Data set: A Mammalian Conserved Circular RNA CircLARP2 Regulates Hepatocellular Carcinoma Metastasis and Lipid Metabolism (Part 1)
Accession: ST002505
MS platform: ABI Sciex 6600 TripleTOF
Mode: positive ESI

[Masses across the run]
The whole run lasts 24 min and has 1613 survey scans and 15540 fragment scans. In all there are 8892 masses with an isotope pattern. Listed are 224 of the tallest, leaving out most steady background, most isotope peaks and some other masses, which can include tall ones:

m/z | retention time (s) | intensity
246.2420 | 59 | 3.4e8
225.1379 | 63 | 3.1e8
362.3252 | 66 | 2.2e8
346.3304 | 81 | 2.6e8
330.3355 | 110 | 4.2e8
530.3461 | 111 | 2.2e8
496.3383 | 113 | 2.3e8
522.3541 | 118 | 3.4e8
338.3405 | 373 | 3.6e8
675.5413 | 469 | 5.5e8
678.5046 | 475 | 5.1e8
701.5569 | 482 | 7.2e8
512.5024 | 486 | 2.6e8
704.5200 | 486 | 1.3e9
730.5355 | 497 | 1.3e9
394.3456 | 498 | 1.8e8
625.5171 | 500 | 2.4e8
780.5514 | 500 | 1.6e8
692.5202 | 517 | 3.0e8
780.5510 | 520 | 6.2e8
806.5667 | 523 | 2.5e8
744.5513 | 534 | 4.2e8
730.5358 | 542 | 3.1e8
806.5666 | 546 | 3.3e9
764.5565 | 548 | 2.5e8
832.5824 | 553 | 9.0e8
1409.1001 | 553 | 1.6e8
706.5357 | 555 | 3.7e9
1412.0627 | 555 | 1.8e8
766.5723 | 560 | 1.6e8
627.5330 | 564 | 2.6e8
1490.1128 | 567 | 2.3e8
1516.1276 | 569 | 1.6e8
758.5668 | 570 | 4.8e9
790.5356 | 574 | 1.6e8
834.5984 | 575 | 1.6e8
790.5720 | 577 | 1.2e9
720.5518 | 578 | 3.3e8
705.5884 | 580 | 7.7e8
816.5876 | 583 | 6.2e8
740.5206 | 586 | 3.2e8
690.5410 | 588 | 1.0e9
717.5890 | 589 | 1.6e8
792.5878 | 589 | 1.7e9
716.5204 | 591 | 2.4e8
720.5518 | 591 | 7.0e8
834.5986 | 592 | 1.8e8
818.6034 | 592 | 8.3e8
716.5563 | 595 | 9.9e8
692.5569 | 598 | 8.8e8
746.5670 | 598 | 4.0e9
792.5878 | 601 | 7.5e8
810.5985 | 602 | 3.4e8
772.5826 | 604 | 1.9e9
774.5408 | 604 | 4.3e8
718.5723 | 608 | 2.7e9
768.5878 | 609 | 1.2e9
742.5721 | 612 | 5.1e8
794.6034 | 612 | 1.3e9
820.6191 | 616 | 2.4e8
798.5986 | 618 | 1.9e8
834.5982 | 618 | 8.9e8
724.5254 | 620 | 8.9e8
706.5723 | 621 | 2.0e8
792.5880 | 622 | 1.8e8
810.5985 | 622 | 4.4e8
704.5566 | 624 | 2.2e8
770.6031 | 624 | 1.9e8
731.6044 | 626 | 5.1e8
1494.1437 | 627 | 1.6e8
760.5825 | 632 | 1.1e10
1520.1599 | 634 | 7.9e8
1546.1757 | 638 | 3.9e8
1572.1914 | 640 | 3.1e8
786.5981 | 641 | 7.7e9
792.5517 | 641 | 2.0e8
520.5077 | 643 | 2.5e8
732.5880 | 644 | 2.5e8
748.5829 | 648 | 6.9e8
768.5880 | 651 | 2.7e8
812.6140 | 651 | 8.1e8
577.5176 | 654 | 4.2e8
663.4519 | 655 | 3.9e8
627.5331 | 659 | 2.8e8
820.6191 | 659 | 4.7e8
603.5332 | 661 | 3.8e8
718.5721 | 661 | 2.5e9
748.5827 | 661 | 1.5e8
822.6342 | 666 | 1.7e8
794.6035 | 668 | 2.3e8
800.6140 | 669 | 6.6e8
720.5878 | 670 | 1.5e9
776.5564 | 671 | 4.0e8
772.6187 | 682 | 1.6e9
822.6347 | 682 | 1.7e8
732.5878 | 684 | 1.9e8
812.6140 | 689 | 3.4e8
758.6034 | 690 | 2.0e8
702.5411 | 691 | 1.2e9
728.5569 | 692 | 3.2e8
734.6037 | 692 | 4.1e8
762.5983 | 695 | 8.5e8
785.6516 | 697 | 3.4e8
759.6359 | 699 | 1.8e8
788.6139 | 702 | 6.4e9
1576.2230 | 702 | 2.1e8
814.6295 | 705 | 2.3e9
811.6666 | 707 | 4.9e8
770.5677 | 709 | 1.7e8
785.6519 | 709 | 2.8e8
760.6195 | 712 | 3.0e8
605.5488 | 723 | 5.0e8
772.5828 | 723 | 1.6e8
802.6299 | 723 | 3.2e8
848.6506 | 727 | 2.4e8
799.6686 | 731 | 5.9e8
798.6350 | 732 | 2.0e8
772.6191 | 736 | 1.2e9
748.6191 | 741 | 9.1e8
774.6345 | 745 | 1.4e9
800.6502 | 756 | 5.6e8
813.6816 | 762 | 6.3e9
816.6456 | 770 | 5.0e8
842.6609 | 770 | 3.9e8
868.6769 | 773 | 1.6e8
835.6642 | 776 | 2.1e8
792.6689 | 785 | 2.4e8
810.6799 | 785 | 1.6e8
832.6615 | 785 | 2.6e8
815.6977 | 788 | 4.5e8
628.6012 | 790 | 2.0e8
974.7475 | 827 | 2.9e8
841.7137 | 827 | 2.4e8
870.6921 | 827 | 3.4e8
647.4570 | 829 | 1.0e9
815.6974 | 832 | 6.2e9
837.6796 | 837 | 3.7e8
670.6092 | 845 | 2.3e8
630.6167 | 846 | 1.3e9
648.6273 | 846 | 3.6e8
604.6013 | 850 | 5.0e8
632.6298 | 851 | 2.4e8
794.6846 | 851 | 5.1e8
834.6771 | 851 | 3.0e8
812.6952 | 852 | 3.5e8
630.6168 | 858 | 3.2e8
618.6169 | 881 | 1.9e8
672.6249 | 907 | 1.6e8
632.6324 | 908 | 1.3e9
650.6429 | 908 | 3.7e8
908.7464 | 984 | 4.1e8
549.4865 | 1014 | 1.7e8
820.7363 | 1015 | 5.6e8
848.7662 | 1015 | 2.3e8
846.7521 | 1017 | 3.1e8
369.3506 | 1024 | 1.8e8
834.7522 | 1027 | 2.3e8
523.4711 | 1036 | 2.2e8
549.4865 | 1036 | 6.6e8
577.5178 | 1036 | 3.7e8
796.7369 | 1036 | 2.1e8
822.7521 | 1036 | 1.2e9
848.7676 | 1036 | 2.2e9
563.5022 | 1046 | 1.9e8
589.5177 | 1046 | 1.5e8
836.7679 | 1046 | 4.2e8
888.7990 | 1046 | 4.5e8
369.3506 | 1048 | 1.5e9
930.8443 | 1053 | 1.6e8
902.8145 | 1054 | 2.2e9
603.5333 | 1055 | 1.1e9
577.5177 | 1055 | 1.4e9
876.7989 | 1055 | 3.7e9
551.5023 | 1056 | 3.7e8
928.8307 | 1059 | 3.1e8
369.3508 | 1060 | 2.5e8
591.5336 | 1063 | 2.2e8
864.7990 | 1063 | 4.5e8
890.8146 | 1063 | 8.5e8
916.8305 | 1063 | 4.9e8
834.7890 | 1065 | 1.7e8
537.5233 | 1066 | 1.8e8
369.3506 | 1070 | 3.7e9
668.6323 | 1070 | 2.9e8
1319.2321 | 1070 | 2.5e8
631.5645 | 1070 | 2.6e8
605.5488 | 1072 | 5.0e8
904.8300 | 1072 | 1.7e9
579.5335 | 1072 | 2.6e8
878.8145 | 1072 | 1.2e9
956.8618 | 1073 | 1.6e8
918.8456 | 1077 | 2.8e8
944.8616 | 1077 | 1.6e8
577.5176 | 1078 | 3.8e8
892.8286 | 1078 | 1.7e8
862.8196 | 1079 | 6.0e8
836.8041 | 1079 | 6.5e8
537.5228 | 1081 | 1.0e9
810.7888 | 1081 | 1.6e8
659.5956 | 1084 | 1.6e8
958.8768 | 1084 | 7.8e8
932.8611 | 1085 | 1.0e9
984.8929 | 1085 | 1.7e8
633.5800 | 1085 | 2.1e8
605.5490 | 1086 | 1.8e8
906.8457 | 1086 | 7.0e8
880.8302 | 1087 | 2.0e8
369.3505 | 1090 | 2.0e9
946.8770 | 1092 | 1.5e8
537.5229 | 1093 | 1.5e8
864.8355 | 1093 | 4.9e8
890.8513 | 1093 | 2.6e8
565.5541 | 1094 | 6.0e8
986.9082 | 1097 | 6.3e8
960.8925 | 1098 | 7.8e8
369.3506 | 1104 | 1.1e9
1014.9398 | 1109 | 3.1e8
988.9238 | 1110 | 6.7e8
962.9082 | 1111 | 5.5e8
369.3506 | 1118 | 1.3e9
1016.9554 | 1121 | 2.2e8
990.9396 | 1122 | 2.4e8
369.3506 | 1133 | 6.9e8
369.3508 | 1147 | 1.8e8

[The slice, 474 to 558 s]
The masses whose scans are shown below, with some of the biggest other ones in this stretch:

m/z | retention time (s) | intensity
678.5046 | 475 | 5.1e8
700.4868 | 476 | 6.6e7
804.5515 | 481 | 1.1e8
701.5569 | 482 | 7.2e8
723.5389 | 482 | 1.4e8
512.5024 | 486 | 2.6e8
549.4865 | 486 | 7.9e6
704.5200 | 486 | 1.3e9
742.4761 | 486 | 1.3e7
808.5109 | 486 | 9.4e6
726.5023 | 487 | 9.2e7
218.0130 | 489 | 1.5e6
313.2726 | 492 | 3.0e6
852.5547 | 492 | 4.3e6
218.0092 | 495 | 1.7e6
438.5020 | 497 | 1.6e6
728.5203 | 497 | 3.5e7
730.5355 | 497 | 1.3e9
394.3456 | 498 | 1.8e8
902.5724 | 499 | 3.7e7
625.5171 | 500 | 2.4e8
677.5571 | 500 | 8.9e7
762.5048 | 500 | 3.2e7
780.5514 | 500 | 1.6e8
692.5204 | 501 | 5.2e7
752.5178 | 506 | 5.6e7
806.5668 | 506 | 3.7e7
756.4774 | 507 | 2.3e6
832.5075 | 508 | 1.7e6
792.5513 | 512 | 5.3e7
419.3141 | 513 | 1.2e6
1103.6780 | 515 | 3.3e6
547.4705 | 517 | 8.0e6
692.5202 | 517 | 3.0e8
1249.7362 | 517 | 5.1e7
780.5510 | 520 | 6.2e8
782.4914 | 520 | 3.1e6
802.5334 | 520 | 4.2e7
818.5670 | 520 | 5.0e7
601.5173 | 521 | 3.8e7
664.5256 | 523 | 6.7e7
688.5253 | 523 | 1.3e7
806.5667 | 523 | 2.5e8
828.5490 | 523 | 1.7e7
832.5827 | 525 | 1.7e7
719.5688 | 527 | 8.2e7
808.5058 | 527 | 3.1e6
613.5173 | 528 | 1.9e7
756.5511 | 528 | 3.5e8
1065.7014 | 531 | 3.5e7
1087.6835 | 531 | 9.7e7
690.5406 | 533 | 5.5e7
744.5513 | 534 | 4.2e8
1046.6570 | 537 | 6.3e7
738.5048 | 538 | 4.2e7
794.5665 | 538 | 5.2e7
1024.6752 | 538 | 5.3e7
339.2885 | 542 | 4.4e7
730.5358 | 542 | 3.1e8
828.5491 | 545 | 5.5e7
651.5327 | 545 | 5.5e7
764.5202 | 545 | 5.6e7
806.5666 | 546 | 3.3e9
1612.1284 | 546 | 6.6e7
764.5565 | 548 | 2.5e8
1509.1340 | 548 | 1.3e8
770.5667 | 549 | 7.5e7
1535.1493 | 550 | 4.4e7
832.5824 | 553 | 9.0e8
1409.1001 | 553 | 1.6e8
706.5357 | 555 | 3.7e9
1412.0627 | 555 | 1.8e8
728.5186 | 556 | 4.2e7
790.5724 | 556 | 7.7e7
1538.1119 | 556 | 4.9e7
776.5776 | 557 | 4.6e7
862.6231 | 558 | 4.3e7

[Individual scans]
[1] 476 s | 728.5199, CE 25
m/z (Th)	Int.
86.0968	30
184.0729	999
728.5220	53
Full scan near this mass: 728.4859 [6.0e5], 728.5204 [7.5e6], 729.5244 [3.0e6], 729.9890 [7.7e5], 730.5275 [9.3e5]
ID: [M+H]+ of PC 32:3, C40H74NO8P. Estimated probability 0.97.
Peak assignments:
184.0729 = C5H15NO4P+
728.5220 = C40H75NO8P+ precursor

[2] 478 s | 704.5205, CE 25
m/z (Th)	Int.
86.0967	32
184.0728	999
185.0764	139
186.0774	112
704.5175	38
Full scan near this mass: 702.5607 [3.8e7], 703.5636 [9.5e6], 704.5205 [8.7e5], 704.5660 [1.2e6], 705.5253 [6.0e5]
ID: C38H75NO8P+; most likely C38H74NO8P as [M+H]+. No structure assigned. Estimated probability 1.00. Class: Glycerophospholipids.
Peak assignments:
184.0728 = C5H15NO4P+
704.5175 = C38H75NO8P+ precursor

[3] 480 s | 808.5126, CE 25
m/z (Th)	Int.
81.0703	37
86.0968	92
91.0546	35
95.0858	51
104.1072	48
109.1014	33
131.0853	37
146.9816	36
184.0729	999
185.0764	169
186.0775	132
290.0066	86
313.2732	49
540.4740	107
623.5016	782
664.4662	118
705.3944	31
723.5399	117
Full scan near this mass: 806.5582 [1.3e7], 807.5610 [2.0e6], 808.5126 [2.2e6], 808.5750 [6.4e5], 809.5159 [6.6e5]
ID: C44H75NO10P+; most likely C44H74NO10P as [M+H]+. No structure assigned. Estimated probability 0.97. Class: Glycerophospholipids.
Peak assignments:
86.0968 = C5H12N+
95.0858 = C7H11+
104.1072 = C5H14NO+
184.0729 = C5H15NO4P+
290.0066 = C9H9NO8P+
313.2732 = C19H37O3+

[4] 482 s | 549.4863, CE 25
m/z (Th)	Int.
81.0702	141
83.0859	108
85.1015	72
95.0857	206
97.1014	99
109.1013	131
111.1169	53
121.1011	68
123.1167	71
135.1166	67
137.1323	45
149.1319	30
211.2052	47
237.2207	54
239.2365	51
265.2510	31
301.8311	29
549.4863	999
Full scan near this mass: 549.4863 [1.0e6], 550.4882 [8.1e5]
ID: The ion is C35H65O4+. Estimated probability 1.00. Class: Glycerolipids.
Peak assignments:
81.0702 = C6H9+
83.0859 = C6H11+
85.1015 = C6H13+
95.0857 = C7H11+
97.1014 = C7H13+
109.1013 = C8H13+
111.1169 = C8H15+
121.1011 = C9H13+
123.1167 = C9H15+
135.1166 = C10H15+
137.1323 = C10H17+
149.1319 = C11H17+
211.2052 = C14H27O+
237.2207 = C16H29O+
239.2365 = C16H31O+
549.4863 = C35H65O4+ precursor

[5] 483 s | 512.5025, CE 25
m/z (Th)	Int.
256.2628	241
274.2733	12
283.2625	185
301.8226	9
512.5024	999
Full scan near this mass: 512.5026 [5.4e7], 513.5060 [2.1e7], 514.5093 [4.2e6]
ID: The ion is C32H66NO3+. Estimated probability 0.99. Class: Fatty Acyls.
Chance of each structure for C32H65NO3 [M+H]+:
2-[dodecyl(2-hydroxyethyl)amino]ethyl hexadecanoate, CCCCCCCCCCCCCCCC(=O)OCCN(CCO)CCCCCCCCCCCC: 11%
not listed: 89%
Peak assignments:
256.2628 = C16H34NO+
274.2733 = C16H36NO2+
283.2625 = C18H35O2+
512.5024 = C32H66NO3+ precursor

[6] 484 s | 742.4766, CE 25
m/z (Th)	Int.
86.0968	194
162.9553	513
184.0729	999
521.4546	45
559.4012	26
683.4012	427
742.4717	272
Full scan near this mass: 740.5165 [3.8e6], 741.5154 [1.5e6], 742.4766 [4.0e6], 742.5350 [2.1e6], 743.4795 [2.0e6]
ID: Comes out with scan 2, and the two masses fit one molecule, C38H74NO8P, as [M+H]+ there and [M+K]+ here. [M+K]+ of PC 30:1, C38H74NO8P. Another ion of the same compound would help confirm this. Estimated probability 0.92.
Peak assignments:
86.0968 = C5H12N+
162.9553 = C2H5KO4P+
742.4717 = C38H74KNO8P+ precursor

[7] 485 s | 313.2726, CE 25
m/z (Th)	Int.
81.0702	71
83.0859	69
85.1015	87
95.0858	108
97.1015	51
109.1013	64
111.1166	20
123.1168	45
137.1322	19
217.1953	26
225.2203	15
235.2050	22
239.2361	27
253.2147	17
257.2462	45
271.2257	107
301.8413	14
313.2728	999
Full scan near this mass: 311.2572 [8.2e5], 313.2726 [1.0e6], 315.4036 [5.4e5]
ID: The ion is C19H37O3+. Possibly formed in the source. Estimated probability 1.00.
Peak assignments:
81.0702 = C6H9+
83.0859 = C6H11+
85.1015 = C6H13+
95.0858 = C7H11+
97.1015 = C7H13+
109.1013 = C8H13+
111.1166 = C8H15+
123.1168 = C9H15+
137.1322 = C10H17+
217.1953 = C16H25+
235.2050 = C16H27O+
239.2361 = C16H31O+
313.2728 = C19H37O3+ precursor

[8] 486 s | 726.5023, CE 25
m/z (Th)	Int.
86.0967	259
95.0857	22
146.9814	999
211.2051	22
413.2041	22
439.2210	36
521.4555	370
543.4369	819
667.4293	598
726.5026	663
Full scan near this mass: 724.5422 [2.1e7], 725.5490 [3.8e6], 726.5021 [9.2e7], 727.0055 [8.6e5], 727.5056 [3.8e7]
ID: Appears at about the same time as scan 6, and together they fit one molecule, C38H74NO8P, as [M+K]+ there and [M+Na]+ here. So this ion is probably C38H74NNaO8P+.
Peak assignments:
86.0967 = C5H12N+
146.9814 = C2H5NaO4P+
543.4369 = C33H60NaO4+
667.4293 = C35H65NaO8P+
726.5026 = C38H74NNaO8P+ precursor

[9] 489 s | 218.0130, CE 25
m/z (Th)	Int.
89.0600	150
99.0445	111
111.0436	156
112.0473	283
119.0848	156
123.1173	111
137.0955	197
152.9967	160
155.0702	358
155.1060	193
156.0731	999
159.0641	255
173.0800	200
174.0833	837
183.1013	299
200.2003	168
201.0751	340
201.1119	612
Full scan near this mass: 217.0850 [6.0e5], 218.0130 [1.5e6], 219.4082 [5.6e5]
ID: Low-mass fragments fit 111.0436 C6H7O2+, 99.0445 C5H7O2+.

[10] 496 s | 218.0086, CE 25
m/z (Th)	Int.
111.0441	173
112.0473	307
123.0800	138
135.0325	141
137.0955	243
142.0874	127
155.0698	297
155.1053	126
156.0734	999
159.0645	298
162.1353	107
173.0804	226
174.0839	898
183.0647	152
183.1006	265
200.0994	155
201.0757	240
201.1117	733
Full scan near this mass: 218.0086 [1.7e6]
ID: No confident match or formula.

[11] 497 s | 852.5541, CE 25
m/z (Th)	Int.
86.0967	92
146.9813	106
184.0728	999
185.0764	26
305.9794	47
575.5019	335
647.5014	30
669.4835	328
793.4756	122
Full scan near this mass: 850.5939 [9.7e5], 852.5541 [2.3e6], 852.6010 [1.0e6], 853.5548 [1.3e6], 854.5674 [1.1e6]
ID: Ion formula probably C43H83NO13P+. Another ion of the same compound would help confirm this. Estimated probability 0.76.
Peak assignments:
184.0728 = C5H15NO4P+
575.5019 = C37H67O4+
669.4835 = C38H70O7P+

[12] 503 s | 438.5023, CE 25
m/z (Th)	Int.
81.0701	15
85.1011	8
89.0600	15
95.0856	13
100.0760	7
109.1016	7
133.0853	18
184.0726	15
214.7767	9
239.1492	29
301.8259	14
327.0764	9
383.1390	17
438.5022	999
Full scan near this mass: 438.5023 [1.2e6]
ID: Low-mass fragments fit 109.1016 C8H13+, 100.0760 C5H10NO+, 95.0856 C7H11+, 89.0600 C4H9O2+, 85.1011 C6H13+, 81.0701 C6H9+. Often a marker: 89.0600 (polyethylene glycol unit); isomers are possible.

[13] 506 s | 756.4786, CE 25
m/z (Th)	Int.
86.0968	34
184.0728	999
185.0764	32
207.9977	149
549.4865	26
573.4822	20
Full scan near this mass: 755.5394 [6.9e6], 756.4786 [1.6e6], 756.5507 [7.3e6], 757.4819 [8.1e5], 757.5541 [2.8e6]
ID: Ion formula probably C38H72NNaO10P+. Estimated probability 0.85. Class: Glycerophospholipids. Another ion of the same compound would help confirm this. The spectrum may be mixed.
Peak assignments:
207.9977 = C3H8NNaO6P+

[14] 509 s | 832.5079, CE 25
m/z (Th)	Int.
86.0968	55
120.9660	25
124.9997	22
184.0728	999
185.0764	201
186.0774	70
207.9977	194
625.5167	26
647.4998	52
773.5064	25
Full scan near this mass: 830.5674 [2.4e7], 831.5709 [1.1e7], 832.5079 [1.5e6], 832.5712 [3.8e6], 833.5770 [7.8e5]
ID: Ion formula probably C44H76NNaO10P+. Estimated probability 0.64. The spectrum may be mixed.
Peak assignments:
86.0968 = C5H12N+
207.9977 = C3H8NNaO6P+

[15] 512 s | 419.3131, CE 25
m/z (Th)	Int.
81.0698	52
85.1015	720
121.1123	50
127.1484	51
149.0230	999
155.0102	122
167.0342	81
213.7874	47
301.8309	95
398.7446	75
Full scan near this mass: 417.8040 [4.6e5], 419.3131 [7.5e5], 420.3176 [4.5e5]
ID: C26H43O4+; most likely C26H42O4 as [M+H]+. No structure assigned. Estimated probability 0.97. Class: Benzene and substituted derivatives.
Peak assignments:
81.0698 = C6H9+
85.1015 = C6H13+
127.1484 = C9H19+
149.0230 = C8H5O3+
167.0342 = C8H7O4+

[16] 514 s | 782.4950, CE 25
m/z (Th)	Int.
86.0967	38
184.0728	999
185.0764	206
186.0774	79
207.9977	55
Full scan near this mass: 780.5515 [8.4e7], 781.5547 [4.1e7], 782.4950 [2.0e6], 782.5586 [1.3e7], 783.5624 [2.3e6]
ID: Ion formula probably C40H74NNaO10P+. Another ion of the same compound would help confirm this. Estimated probability 0.80. The spectrum may be mixed.
Peak assignments:
207.9977 = C3H8NNaO6P+

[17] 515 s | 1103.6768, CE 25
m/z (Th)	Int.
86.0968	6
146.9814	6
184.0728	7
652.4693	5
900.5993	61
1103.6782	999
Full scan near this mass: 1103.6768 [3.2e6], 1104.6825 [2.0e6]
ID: Precursor loses C8H13NO5 to 900.5993. Low-mass fragments fit 86.0968 C5H12N+.

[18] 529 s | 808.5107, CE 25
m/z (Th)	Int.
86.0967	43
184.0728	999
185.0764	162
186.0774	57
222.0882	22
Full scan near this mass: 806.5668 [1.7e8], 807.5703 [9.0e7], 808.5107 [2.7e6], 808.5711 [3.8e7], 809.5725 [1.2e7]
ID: Ion formula probably C42H76NNaO10P+. Another ion of the same compound would help confirm this. Estimated probability 0.82. The spectrum may be mixed.
Peak assignments:
86.0967 = C5H12N+

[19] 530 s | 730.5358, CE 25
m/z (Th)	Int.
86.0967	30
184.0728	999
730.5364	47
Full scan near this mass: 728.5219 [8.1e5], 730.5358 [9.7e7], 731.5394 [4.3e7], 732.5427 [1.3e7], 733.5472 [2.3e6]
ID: The ion is C40H77NO8P+. Estimated probability 1.00. Class: Glycerophospholipids.
Peak assignments:
184.0728 = C5H15NO4P+
730.5364 = C40H77NO8P+ precursor

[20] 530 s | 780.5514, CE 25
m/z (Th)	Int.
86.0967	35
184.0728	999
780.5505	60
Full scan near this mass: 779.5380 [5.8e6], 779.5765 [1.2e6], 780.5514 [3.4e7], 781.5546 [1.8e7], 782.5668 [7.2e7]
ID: C44H79NO8P+; most likely C44H78NO8P as [M+H]+. No structure assigned. Estimated probability 1.00. Class: Glycerophospholipids.
Peak assignments:
184.0728 = C5H15NO4P+
780.5505 = C44H79NO8P+ precursor

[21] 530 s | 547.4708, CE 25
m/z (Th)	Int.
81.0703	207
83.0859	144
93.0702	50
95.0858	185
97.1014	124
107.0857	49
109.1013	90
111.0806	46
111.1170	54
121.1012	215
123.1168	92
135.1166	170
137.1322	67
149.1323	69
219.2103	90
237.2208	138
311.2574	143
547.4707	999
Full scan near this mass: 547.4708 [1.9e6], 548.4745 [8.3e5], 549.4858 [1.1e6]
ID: The ion is C35H63O4+. Estimated probability 0.99. Class: Glycerolipids.
Peak assignments:
81.0703 = C6H9+
83.0859 = C6H11+
93.0702 = C7H9+
95.0858 = C7H11+
97.1014 = C7H13+
107.0857 = C8H11+
109.1013 = C8H13+
111.0806 = C7H11O+
111.1170 = C8H15+
121.1012 = C9H13+
123.1168 = C9H15+
135.1166 = C10H15+
137.1322 = C10H17+
149.1323 = C11H17+
219.2103 = C16H27+
237.2208 = C16H29O+
311.2574 = C19H35O3+
547.4707 = C35H63O4+ precursor

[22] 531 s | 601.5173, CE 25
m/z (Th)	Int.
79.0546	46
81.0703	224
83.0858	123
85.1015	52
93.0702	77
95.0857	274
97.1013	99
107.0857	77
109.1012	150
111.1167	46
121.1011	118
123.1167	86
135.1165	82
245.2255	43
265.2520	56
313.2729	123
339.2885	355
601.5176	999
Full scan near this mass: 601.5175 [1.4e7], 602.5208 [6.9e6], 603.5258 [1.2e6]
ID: The ion is C39H69O4+. Estimated probability 1.00. Class: Glycerolipids.
Peak assignments:
79.0546 = C6H7+
81.0703 = C6H9+
83.0858 = C6H11+
85.1015 = C6H13+
93.0702 = C7H9+
95.0857 = C7H11+
97.1013 = C7H13+
107.0857 = C8H11+
109.1012 = C8H13+
111.1167 = C8H15+
121.1011 = C9H13+
123.1167 = C9H15+
135.1165 = C10H15+
245.2255 = C18H29+
265.2520 = C18H33O+
313.2729 = C19H37O3+
339.2885 = C21H39O3+
601.5176 = C39H69O4+ precursor

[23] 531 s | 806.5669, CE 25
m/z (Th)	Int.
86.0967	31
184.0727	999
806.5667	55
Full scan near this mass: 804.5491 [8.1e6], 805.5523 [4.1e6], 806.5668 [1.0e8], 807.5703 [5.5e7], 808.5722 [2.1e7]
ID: [M+H]+ of PC 38:6, C46H80NO8P. Estimated probability 0.96.
Peak assignments:
184.0727 = C5H15NO4P+
806.5667 = C46H81NO8P+ precursor

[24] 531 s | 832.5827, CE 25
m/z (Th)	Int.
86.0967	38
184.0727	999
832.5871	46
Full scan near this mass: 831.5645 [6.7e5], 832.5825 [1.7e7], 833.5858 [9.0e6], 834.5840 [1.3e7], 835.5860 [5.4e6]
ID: C48H83NO8P+; most likely C48H82NO8P as [M+H]+. No structure assigned. Estimated probability 1.00. Class: Glycerophospholipids.
Peak assignments:
184.0727 = C5H15NO4P+
832.5871 = C48H83NO8P+ precursor

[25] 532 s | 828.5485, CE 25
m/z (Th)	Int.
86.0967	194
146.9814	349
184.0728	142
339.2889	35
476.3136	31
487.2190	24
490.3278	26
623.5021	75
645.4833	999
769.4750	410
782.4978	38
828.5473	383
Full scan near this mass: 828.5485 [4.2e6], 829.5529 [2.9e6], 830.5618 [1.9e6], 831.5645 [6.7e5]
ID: Comes out with scan 23, and the two masses fit one molecule, C46H80NO8P, as [M+H]+ there and [M+Na]+ here. So this ion is probably C46H80NNaO8P+.
Peak assignments:
86.0967 = C5H12N+
146.9814 = C2H5NaO4P+
645.4833 = C34H71NaO7P+
828.5473 = C46H80NNaO8P+ precursor

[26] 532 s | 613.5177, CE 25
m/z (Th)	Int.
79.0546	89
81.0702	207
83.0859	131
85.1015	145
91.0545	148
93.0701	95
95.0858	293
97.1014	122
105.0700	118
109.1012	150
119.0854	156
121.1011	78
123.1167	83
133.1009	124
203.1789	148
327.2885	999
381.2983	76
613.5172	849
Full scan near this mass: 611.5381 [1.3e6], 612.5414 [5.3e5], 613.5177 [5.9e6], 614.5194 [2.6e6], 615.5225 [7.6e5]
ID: The ion is C40H69O4+. Estimated probability 0.98. Class: Glycerolipids.
Peak assignments:
79.0546 = C6H7+
81.0702 = C6H9+
83.0859 = C6H11+
85.1015 = C6H13+
91.0545 = C7H7+
93.0701 = C7H9+
95.0858 = C7H11+
97.1014 = C7H13+
105.0700 = C8H9+
109.1012 = C8H13+
119.0854 = C9H11+
121.1011 = C9H13+
123.1167 = C9H15+
133.1009 = C10H13+
203.1789 = C15H23+
327.2885 = C20H39O3+
613.5172 = C40H69O4+ precursor

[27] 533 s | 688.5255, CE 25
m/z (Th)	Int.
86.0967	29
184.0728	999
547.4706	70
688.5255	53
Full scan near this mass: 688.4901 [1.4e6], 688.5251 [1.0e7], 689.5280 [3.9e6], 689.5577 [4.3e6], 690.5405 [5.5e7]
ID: C38H75NO7P+; most likely C38H74NO7P as [M+H]+. No structure assigned. Estimated probability 0.99. Class: Glycerophospholipids.
Peak assignments:
184.0728 = C5H15NO4P+
547.4706 = C35H63O4+
688.5255 = C38H75NO7P+ precursor

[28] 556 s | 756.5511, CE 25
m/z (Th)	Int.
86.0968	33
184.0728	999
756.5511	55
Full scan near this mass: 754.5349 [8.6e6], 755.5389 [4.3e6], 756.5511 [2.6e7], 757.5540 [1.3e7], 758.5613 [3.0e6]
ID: C42H79NO8P+; most likely C42H78NO8P as [M+H]+. No structure assigned. Estimated probability 0.93. Class: Glycerophospholipids.
Peak assignments:
184.0728 = C5H15NO4P+
756.5511 = C42H79NO8P+ precursor

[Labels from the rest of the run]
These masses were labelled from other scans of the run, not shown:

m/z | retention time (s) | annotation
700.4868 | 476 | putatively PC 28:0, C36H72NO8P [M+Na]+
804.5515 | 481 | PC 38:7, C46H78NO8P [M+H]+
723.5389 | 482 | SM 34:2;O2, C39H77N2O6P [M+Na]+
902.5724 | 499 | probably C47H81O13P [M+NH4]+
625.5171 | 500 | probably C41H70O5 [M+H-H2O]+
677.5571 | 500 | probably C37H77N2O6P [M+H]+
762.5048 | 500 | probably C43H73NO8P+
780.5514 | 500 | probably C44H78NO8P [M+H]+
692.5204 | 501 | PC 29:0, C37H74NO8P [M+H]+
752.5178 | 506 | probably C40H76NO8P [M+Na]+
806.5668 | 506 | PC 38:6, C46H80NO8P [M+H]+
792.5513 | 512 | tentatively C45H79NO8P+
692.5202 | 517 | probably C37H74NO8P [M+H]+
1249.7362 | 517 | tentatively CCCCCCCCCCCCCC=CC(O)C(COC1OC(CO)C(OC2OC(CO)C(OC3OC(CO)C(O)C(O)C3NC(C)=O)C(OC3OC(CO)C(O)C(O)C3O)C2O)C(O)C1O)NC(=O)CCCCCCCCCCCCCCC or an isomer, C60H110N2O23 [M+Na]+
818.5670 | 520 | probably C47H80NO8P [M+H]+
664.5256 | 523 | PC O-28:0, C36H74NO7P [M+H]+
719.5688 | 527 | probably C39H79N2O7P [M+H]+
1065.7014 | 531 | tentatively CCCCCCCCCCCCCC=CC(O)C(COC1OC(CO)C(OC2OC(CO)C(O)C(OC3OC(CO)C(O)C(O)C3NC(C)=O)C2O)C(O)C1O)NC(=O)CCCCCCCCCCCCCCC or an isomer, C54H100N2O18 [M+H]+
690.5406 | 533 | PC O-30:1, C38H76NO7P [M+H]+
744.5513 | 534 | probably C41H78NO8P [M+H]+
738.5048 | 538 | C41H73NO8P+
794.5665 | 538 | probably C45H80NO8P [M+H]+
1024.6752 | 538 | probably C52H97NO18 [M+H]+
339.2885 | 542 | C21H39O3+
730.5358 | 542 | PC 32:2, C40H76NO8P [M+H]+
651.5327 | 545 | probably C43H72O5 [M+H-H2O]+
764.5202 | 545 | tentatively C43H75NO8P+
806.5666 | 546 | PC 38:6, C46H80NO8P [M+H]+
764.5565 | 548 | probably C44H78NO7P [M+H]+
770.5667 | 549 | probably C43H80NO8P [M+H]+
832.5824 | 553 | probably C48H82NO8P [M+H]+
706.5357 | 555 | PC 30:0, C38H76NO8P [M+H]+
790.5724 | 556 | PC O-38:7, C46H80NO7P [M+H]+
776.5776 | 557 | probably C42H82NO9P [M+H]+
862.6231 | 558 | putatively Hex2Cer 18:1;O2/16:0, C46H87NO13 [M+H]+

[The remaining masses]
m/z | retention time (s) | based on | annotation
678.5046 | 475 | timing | probably [M+H]+ of the molecule that gives 700.4868 (putatively PC 28:0)
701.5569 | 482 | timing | probably [M+H]+ of the molecule that gives 723.5389 (SM 34:2;O2)
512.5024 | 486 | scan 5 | C32H66NO3+
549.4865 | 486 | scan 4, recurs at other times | C35H65O4+ (perhaps background, or a peak's tail)
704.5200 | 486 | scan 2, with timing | probably [M+H]+ of the molecule that gives 742.4761 (likely PC 30:1)
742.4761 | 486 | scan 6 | likely PC 30:1, C38H74NO8P [M+K]+
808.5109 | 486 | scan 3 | probably C44H74NO10P [M+H]+
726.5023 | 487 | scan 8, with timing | probably [M+Na]+ of the molecule that gives 742.4761 (likely PC 30:1)
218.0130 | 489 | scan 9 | unlabelled
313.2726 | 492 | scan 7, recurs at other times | C19H37O3+ (perhaps background, or a peak's tail)
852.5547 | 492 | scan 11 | tentatively C43H83NO13P+
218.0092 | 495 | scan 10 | unlabelled
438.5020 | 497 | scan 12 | unlabelled
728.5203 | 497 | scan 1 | PC 32:3, C40H74NO8P [M+H]+
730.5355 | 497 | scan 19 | C40H77NO8P+
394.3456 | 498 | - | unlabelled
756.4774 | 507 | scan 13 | tentatively C38H72NNaO10P+ (the spectrum may be mixed)
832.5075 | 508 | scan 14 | tentatively C44H76NNaO10P+ (the spectrum may be mixed)
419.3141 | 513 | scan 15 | probably C26H42O4 [M+H]+
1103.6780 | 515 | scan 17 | unlabelled
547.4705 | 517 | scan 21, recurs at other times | C35H63O4+ (perhaps background, or a peak's tail)
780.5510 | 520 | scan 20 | probably C44H78NO8P [M+H]+
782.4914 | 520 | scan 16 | tentatively C40H74NNaO10P+ (the spectrum may be mixed)
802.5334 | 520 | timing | probably [M+Na]+ of the molecule that gives 780.5510 (C44H78NO8P)
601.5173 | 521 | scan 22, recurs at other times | C39H69O4+ (perhaps background, or a peak's tail)
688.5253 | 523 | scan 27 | probably C38H74NO7P [M+H]+
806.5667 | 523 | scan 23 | PC 38:6, C46H80NO8P [M+H]+
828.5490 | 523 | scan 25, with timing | probably [M+Na]+ of the molecule that gives 806.5667 (PC 38:6)
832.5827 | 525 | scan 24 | probably C48H82NO8P [M+H]+
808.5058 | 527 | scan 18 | tentatively C42H76NNaO10P+ (the spectrum may be mixed)
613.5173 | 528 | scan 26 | C40H69O4+
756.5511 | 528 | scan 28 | probably C42H78NO8P [M+H]+
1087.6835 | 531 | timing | probably [M+Na]+ of the molecule that gives 1065.7014 (C54H100N2O18)
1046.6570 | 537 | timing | probably [M+Na]+ of the molecule that gives 1024.6752 (C52H97NO18)
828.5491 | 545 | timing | probably [M+Na]+ of the molecule that gives 806.5666 (PC 38:6)
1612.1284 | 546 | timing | probably [2M+H]+ of the molecule that gives 806.5666 (PC 38:6)
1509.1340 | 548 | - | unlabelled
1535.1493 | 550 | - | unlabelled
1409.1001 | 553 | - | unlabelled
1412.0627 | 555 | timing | probably [2M+H]+ of the molecule that gives 706.5357 (PC 30:0)
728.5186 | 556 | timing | probably [M+Na]+ of the molecule that gives 706.5357 (PC 30:0)
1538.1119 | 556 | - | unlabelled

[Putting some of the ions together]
- At 476 s, 2 masses probably come from one molecule, putatively PC 28:0 (C36H72NO8P): 700.4868 [M+Na]+ and 678.5046 [M+H]+.
- At 482 s, 2 masses probably come from one molecule, SM 34:2;O2 (C39H77N2O6P): 723.5389 [M+Na]+ and 701.5569 [M+H]+.
- At 486 s, 3 masses probably come from one molecule, likely PC 30:1 (C38H74NO8P): 742.4761 [M+K]+, 704.5200 [M+H]+ and 726.5023 [M+Na]+.
- At 520 s, 2 masses probably come from one molecule, C44H78NO8P: 780.5510 [M+H]+ and 802.5334 [M+Na]+.
- At 523 s, 2 masses probably come from one molecule, PC 38:6 (C46H80NO8P): 806.5667 [M+H]+ and 828.5490 [M+Na]+.
- At 531 s, 2 masses probably come from one molecule, tentatively CCCCCCCCCCCCCC=CC(O)C(COC1OC(CO)C(OC2OC(CO)C(O)C(OC3OC(CO)C(O)C(O)C3NC(C)=O)C2O)C(O)C1O)NC(=O)CCCCCCCCCCCCCCC or an isomer (C54H100N2O18): 1065.7014 [M+H]+ and 1087.6835 [M+Na]+.
- At 538 s, 2 masses probably come from one molecule, C52H97NO18: 1024.6752 [M+H]+ and 1046.6570 [M+Na]+.
- At 546 s, 3 masses probably come from one molecule, PC 38:6 (C46H80NO8P): 806.5666 [M+H]+, 828.5491 [M+Na]+ and 1612.1284 [2M+H]+.
- At 555 s, 3 masses probably come from one molecule, PC 30:0 (C38H76NO8P): 706.5357 [M+H]+, 728.5186 [M+Na]+ and 1412.0627 [2M+H]+.